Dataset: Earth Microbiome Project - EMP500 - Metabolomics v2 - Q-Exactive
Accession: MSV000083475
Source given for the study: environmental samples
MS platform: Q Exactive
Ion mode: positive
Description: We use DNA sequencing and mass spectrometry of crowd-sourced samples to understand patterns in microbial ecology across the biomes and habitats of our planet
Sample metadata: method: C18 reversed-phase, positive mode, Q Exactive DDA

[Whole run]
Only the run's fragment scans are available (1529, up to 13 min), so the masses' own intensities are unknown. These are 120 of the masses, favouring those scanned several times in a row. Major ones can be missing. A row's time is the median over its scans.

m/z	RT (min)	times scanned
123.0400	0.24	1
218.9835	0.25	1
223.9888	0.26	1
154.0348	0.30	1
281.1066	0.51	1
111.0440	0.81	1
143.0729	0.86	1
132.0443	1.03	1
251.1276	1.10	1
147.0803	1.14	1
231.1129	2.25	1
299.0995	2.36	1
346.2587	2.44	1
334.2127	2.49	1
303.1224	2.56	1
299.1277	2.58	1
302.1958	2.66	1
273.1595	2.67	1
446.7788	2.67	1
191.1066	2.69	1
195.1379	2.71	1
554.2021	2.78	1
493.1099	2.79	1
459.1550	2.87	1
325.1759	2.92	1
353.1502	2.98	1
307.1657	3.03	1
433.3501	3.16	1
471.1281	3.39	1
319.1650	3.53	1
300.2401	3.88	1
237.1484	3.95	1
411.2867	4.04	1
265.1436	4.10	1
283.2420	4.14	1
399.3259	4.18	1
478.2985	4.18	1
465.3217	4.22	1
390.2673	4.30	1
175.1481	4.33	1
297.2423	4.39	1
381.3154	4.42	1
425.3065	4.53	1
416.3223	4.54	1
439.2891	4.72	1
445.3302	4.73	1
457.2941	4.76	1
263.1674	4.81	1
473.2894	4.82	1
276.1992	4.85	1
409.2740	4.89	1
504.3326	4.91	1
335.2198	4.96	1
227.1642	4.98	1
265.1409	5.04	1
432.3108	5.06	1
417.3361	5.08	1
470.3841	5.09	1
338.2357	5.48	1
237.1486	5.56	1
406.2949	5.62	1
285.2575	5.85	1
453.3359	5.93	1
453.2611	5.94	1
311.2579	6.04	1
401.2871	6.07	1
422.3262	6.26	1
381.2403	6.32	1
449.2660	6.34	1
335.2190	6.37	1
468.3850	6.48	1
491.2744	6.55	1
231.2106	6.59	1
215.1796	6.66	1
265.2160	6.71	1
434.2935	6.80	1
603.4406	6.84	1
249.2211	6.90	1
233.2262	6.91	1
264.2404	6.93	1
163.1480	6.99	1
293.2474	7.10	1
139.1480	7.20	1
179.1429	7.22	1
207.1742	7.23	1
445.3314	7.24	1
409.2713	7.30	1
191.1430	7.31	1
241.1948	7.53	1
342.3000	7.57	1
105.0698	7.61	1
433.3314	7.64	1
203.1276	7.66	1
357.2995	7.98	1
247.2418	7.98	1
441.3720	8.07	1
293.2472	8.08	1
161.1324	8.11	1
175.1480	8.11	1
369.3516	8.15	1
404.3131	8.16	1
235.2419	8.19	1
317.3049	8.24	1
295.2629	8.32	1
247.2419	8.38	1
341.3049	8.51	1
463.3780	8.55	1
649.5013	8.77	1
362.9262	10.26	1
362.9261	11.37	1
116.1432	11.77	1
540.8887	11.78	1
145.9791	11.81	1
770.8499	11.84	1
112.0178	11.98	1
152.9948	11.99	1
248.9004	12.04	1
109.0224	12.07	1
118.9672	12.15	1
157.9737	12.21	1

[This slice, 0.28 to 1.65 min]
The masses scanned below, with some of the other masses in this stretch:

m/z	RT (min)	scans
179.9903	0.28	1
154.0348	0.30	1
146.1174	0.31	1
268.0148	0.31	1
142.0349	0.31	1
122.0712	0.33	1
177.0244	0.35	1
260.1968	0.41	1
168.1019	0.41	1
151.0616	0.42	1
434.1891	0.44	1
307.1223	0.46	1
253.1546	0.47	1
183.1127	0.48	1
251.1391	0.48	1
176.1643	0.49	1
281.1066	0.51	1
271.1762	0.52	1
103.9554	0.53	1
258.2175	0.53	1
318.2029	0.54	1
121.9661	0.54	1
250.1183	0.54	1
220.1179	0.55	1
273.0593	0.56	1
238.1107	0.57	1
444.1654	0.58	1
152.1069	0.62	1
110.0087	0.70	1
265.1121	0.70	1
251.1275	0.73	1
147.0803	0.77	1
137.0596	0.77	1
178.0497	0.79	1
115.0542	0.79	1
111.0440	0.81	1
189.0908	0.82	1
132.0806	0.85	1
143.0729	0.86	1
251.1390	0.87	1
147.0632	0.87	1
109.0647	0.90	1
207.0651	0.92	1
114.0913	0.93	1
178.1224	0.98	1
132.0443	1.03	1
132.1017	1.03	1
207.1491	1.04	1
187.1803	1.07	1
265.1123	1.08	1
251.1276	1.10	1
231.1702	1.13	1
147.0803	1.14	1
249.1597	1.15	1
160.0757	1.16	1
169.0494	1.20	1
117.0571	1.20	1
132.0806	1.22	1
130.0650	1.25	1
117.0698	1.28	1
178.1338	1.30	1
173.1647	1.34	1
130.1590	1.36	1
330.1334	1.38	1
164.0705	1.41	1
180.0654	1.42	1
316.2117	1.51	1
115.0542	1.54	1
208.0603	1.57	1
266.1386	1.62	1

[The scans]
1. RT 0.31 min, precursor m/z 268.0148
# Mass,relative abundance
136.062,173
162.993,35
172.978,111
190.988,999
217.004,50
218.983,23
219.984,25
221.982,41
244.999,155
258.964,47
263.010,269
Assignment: No confident formula. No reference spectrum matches.

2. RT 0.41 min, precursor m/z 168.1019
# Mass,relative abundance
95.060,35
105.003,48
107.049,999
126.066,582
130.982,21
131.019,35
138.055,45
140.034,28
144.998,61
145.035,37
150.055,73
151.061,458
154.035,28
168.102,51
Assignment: Ion formula C9H14NO2+; adduct and structure open.

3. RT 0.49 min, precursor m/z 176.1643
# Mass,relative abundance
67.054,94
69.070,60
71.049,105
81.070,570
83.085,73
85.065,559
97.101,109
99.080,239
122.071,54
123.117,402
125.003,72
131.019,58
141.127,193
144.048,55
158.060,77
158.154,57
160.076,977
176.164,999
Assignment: Ion formula probably C9H22NO2+.
Assigned peaks:
67.054 C5H7+
69.070 C5H9+
71.049 C4H7O+
81.070 C6H9+
83.085 C6H11+
85.065 C5H9O+
97.101 C7H13+
99.080 C6H11O+
123.117 C9H15+ (2 H2O + NH3 lost)
141.127 C9H17O+ (H2O + NH3 lost)
158.154 C9H20NO+ (H2O lost)
176.164 C9H22NO2+ (precursor)

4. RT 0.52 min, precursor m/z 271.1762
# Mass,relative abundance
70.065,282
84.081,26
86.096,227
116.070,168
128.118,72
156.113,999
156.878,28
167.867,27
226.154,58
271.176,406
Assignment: Ion C12H23N4O3+, likely [M+H]+ of C12H22N4O3; structure open. Likely class: Carboxylic acids and derivatives.
Assigned peaks:
70.065 C4H8N+
86.096 C5H12N+
116.070 C5H10NO2+
128.118 C6H14N3+
156.113 C7H14N3O+
226.154 C11H20N3O2+ (CH3NO lost)
271.176 C12H23N4O3+ (precursor)

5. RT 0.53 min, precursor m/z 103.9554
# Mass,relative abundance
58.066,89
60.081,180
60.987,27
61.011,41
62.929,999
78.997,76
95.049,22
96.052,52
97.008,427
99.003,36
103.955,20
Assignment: No confident formula. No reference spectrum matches.

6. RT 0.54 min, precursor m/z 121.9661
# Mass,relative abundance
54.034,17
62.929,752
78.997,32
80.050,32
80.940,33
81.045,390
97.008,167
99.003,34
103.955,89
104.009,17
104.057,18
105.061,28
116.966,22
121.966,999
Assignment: Mass differences fit H2O to 103.955. No confident formula. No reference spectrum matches.

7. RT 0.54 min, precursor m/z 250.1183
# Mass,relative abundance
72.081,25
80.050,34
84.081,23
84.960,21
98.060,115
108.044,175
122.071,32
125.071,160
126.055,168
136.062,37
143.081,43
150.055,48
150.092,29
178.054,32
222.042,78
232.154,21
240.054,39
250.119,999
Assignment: Ion C12H16N3O3+, likely [M+H]+ of C12H15N3O3; structure open.
Assigned peaks:
72.081 C4H10N+
80.050 C5H6N+
84.081 C5H10N+
98.060 C5H8NO+
108.044 C6H6NO+
122.071 C6H8N3+
125.071 C6H9N2O+
126.055 C6H8NO2+
143.081 C6H11N2O2+
150.055 C8H8NO2+
150.092 C9H12NO+
250.119 C12H16N3O3+ (precursor)

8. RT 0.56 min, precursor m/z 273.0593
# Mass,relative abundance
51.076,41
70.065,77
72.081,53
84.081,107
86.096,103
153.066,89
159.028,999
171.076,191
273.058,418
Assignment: Ion C10H10N4NaO4+, likely [M+Na]+ of C10H10N4O4; structure open.
Structure candidates for C10H10N4O4 [M+Na]+, most likely first:
0.09 O=c1[nH]cnc2c1ncn2C1OC(CO)C2OC21
0.03 O=c1[nH]cnc2c1ncn2C1OC(CO)=CC1O
0.88 not listed
Assigned peaks:
70.065 C4H8N+
153.066 C7H9N2O2+
159.028 C5H4N4NaO+
171.076 C8H10N3Na+•
273.058 C10H10N4NaO4+ (precursor)

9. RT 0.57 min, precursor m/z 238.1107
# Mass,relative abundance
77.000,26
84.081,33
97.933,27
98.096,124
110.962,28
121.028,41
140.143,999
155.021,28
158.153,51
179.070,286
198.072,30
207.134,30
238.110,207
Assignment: Tentative formulas, best first: C9H20NO4S+ 0.54. Under C9H20NO4S+: assigned ions: 158.153 C9H20NO+, 140.143 C9H18N+, 121.028 C7H5O2+, 98.096 C6H12N+. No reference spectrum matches.

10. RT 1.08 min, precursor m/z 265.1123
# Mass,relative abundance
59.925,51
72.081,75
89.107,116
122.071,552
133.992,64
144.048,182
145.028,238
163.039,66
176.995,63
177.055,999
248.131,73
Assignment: Ion formula C12H17N4OS+; adduct and structure open.

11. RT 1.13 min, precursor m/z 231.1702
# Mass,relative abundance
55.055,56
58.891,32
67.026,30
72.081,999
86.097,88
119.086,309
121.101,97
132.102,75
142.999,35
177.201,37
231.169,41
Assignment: Ion C11H23N2O3+, likely [M+H]+ of C11H22N2O3; structure open.
Structure candidates for C11H22N2O3 [M+H]+, most likely first:
0.08 Valylleucine, CC(C)CC(NC(=O)C(N)C(C)C)C(=O)O
0.05 ValylIsoleucine, CCC(C)C(NC(=O)C(N)C(C)C)C(=O)O
0.87 not listed
Assigned peaks:
55.055 C4H7+
72.081 C4H10N+
86.097 C5H12N+
119.086 C9H11+
132.102 C6H14NO2+ (C5H9NO lost)
231.169 C11H23N2O3+ (precursor)

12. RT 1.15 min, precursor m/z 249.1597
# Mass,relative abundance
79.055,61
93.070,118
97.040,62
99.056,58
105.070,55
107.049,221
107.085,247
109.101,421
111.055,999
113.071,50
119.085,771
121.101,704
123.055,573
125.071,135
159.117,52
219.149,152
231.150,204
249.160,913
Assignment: Ion formula C14H21N2O2+; adduct and structure open.
Assigned peaks:
79.055 C6H7+
93.070 C7H9+
97.040 C4H5N2O+
99.056 C4H7N2O+
105.070 C8H9+
107.049 C7H7O+
107.085 C8H11+
109.101 C8H13+
111.055 C5H7N2O+
113.071 C5H9N2O+
119.085 C9H11+
123.055 C6H7N2O+
125.071 C6H9N2O+
159.117 C12H15+ (C2H6N2O2 lost)
219.149 C13H19N2O+ (CH2O lost)
231.150 C14H19N2O+ (H2O lost)
249.160 C14H21N2O2+ (precursor)

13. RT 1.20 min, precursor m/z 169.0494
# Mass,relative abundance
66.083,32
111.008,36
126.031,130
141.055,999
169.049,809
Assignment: Ion C8H9O4+, likely [M+H]+ of C8H8O4; structure open.
Structure candidates for C8H8O4 [M+H]+, most likely first:
0.33 3-methoxy-6-methylcyclohex-5-ene-1,2,4-trione, COC1C(=O)C=C(C)C(=O)C1=O
0.12 3-hydroxy-4-methoxy-6-oxocyclohexa-2,4-diene-1-carbaldehyde, COC1=CC(=O)C(C=O)C=C1O
0.04 (3-hydroxy-4-methoxyphenyl) formate, COc1ccc(OC=O)cc1O
0.51 not listed
Assigned peaks:
126.031 C6H6O3+•
141.055 C7H9O3+ (CO lost)
169.049 C8H9O4+ (precursor)

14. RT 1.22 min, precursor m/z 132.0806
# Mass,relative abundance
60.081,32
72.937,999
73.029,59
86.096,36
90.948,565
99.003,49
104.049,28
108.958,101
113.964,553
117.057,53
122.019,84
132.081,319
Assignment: Ion formula probably C9H10N+. Much of the strong signal is not assigned to this ion.

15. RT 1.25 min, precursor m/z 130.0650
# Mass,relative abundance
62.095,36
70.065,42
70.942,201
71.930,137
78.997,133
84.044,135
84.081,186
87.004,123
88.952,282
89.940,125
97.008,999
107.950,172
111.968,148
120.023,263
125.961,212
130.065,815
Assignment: Ion formula probably C9H8N+. Much of the strong signal is not assigned to this ion.

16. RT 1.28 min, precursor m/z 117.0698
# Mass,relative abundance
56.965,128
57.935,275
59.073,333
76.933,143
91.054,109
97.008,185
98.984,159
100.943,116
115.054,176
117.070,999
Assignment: Ion formula probably C9H9+.

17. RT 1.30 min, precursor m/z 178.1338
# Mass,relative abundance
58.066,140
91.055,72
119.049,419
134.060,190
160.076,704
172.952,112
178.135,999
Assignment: Ion formula probably C10H16N3+. This scan alone may not settle the call.

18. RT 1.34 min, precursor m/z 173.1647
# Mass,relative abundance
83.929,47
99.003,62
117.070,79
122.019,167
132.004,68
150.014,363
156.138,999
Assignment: Ion C9H21N2O+, likely [M+H]+ of C9H20N2O; structure open.
Structure candidates for C9H20N2O [M+H]+, most likely first:
0.14 N-(3-aminopropyl)hexanamide, CCCCCC(=O)NCCCN (in silico)
0.05 N-(3-aminopropyl)-3-methylpentanamide, CCC(C)CC(=O)NCCCN
0.81 not listed
Assigned peaks:
156.138 C9H18NO+ (NH3 lost)

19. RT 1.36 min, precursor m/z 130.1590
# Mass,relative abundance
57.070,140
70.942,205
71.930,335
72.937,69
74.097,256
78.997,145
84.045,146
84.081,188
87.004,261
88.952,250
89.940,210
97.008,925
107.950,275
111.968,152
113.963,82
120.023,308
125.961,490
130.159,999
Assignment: Ion formula probably C8H20N+. Much of the strong signal is not assigned to this ion.

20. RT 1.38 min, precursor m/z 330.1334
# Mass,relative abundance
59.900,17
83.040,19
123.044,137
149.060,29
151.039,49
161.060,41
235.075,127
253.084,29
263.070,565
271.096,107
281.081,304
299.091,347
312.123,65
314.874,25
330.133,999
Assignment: Ion C18H20NO5+, likely [M+H]+ of C18H19NO5; structure open.
Assigned peaks:
123.044 C7H7O2+
149.060 C9H9O2+
151.039 C8H7O3+
161.060 C10H9O2+
235.075 C16H11O2+
263.070 C17H11O3+
271.096 C16H15O4+ (C2H5NO lost)
281.081 C17H13O4+
299.091 C17H15O5+ (CH5N lost)
312.123 C18H18NO4+ (H2O lost)
330.133 C18H20NO5+ (precursor)

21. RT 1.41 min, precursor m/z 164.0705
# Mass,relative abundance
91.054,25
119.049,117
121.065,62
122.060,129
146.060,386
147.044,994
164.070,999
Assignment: Ion C9H10NO2+, likely [M+H]+ of C9H9NO2; structure open.
Assigned peaks:
119.049 C8H7O+ (CH3NO lost)
121.065 C8H9O+ (HNCO lost)
122.060 C7H8NO+ (C2H2O lost)
146.060 C9H8NO+ (H2O lost)
147.044 C9H7O2+ (NH3 lost)
164.070 C9H10NO2+ (precursor)

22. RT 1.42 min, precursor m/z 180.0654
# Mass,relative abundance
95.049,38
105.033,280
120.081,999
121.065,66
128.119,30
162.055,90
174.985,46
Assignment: [M+H]+ of C9H9NO3; best candidate, uncertain: Hippuric acid, O=C(O)CNC(=O)c1ccccc1. Likely class: Benzene and substituted derivatives.
Structure candidates for C9H9NO3 [M+H]+, most likely first:
0.68 Hippuric acid, O=C(O)CNC(=O)c1ccccc1
0.32 not listed
Assigned peaks:
105.033 C7H5O+ (C2H5NO2 lost)
121.065 C8H9O+ (CHNO2 lost)
162.055 C9H8NO2+ (H2O lost)

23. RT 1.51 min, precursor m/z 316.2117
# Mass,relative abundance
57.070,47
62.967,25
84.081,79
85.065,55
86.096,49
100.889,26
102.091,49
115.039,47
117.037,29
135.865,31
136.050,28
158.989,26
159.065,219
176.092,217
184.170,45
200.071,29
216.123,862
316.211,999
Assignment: [M+H]+ of C16H29NO5; best candidate, uncertain: COC(=O)CCC(=O)OCCN1C(C)(C)CC(O)CC1(C)C.
Structure candidates for C16H29NO5 [M+H]+, most likely first:
0.64 COC(=O)CCC(=O)OCCN1C(C)(C)CC(O)CC1(C)C
0.06 C=C(CC(=O)OC)OOCCN1C(C)(C)CC(O)CC1(C)C
0.03 COC(=O)CCC(=O)OCCN1C(C)(C)CCC(O)C1(C)C
0.27 not listed
Assigned peaks:
57.070 C4H9+
84.081 C5H10N+
85.065 C5H9O+
86.096 C5H12N+
102.091 C5H12NO+
115.039 C5H7O3+
159.065 C7H11O4+
176.092 C7H14NO4+
184.170 C11H22NO+
216.123 C10H18NO4+
316.211 C16H30NO5+ (precursor)

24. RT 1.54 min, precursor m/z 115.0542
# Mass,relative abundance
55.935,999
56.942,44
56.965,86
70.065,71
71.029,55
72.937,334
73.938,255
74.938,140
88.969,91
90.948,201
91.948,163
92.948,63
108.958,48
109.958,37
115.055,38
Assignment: Likely inorganic or metal-containing ion.

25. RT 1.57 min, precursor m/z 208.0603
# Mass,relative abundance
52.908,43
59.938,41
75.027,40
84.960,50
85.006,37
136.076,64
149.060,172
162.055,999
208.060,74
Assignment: Ion C10H10NO4+, likely [M+H]+ of C10H9NO4; structure open.
Assigned peaks:
136.076 C8H10NO+ (C2O3 lost)
149.060 C9H9O2+ (CHNO2 lost)
162.055 C9H8NO2+ (CH2O2 lost)
208.060 C10H10NO4+ (precursor)

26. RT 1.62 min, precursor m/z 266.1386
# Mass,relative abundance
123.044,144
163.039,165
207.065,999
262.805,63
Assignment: Ion formula C14H20NO4+; adduct and structure open.
Assigned peaks:
123.044 C7H7O2+
163.039 C9H7O3+
207.065 C11H11O4+ (C3H9N lost)

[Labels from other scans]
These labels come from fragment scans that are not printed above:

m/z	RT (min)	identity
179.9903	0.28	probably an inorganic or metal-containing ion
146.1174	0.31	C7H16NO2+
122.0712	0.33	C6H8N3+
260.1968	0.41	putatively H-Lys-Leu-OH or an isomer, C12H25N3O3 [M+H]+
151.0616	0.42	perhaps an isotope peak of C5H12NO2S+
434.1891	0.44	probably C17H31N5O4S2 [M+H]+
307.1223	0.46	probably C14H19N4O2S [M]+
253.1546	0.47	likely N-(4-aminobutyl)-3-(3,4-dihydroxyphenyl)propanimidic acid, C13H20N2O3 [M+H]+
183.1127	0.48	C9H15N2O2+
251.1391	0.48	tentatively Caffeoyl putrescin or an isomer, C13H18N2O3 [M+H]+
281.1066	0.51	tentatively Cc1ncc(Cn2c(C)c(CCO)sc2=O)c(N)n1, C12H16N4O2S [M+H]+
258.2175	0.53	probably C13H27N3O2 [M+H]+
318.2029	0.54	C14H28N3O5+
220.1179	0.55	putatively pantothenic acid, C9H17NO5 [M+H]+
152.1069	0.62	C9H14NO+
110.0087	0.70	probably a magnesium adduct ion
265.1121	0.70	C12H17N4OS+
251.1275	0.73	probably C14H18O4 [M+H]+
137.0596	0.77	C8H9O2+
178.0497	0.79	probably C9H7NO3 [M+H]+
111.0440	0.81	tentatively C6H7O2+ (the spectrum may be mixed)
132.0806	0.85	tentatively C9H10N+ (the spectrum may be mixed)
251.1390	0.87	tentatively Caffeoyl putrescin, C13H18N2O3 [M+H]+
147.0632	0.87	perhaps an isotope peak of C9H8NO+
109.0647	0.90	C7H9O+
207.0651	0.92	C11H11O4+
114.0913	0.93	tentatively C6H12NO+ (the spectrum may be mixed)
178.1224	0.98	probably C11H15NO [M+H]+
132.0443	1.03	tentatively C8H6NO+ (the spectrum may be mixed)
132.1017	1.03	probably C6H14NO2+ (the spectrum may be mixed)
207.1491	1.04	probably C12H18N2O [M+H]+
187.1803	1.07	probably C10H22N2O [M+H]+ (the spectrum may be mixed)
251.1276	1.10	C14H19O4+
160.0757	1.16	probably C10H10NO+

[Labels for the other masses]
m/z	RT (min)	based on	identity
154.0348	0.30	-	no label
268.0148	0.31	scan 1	no label
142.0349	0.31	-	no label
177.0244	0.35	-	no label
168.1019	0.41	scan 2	probably C9H14NO2+
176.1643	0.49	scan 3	tentatively C9H22NO2+
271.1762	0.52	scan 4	probably C12H22N4O3 [M+H]+
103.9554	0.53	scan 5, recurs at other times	no label (perhaps background, or a peak's tail)
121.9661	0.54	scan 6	no label
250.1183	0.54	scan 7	probably C12H15N3O3 [M+H]+
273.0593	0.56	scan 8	probably C10H10N4O4 [M+Na]+
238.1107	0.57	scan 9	no label
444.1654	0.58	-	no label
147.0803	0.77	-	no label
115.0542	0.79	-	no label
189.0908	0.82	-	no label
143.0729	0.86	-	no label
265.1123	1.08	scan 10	probably C12H17N4OS+
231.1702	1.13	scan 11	probably C11H22N2O3 [M+H]+
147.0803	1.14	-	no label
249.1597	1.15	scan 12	C14H21N2O2+
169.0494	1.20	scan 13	probably C8H8O4 [M+H]+
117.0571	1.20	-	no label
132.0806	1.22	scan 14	tentatively C9H10N+ (the spectrum may be mixed)
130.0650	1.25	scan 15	tentatively C9H8N+ (the spectrum may be mixed)
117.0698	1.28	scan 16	tentatively C9H9+
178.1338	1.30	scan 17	tentatively C10H16N3+
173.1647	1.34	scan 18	probably C9H20N2O [M+H]+
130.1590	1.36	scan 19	tentatively C8H20N+ (the spectrum may be mixed)
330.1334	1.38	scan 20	probably C18H19NO5 [M+H]+
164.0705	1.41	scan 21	probably C9H9NO2 [M+H]+
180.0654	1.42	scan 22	tentatively Hippuric acid, C9H9NO3 [M+H]+
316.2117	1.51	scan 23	tentatively COC(=O)CCC(=O)OCCN1C(C)(C)CC(O)CC1(C)C, C16H29NO5 [M+H]+, usually a lab contaminant
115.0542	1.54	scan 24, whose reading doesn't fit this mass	no label
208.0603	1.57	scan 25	probably C10H9NO4 [M+H]+
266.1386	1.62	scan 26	C14H20NO4+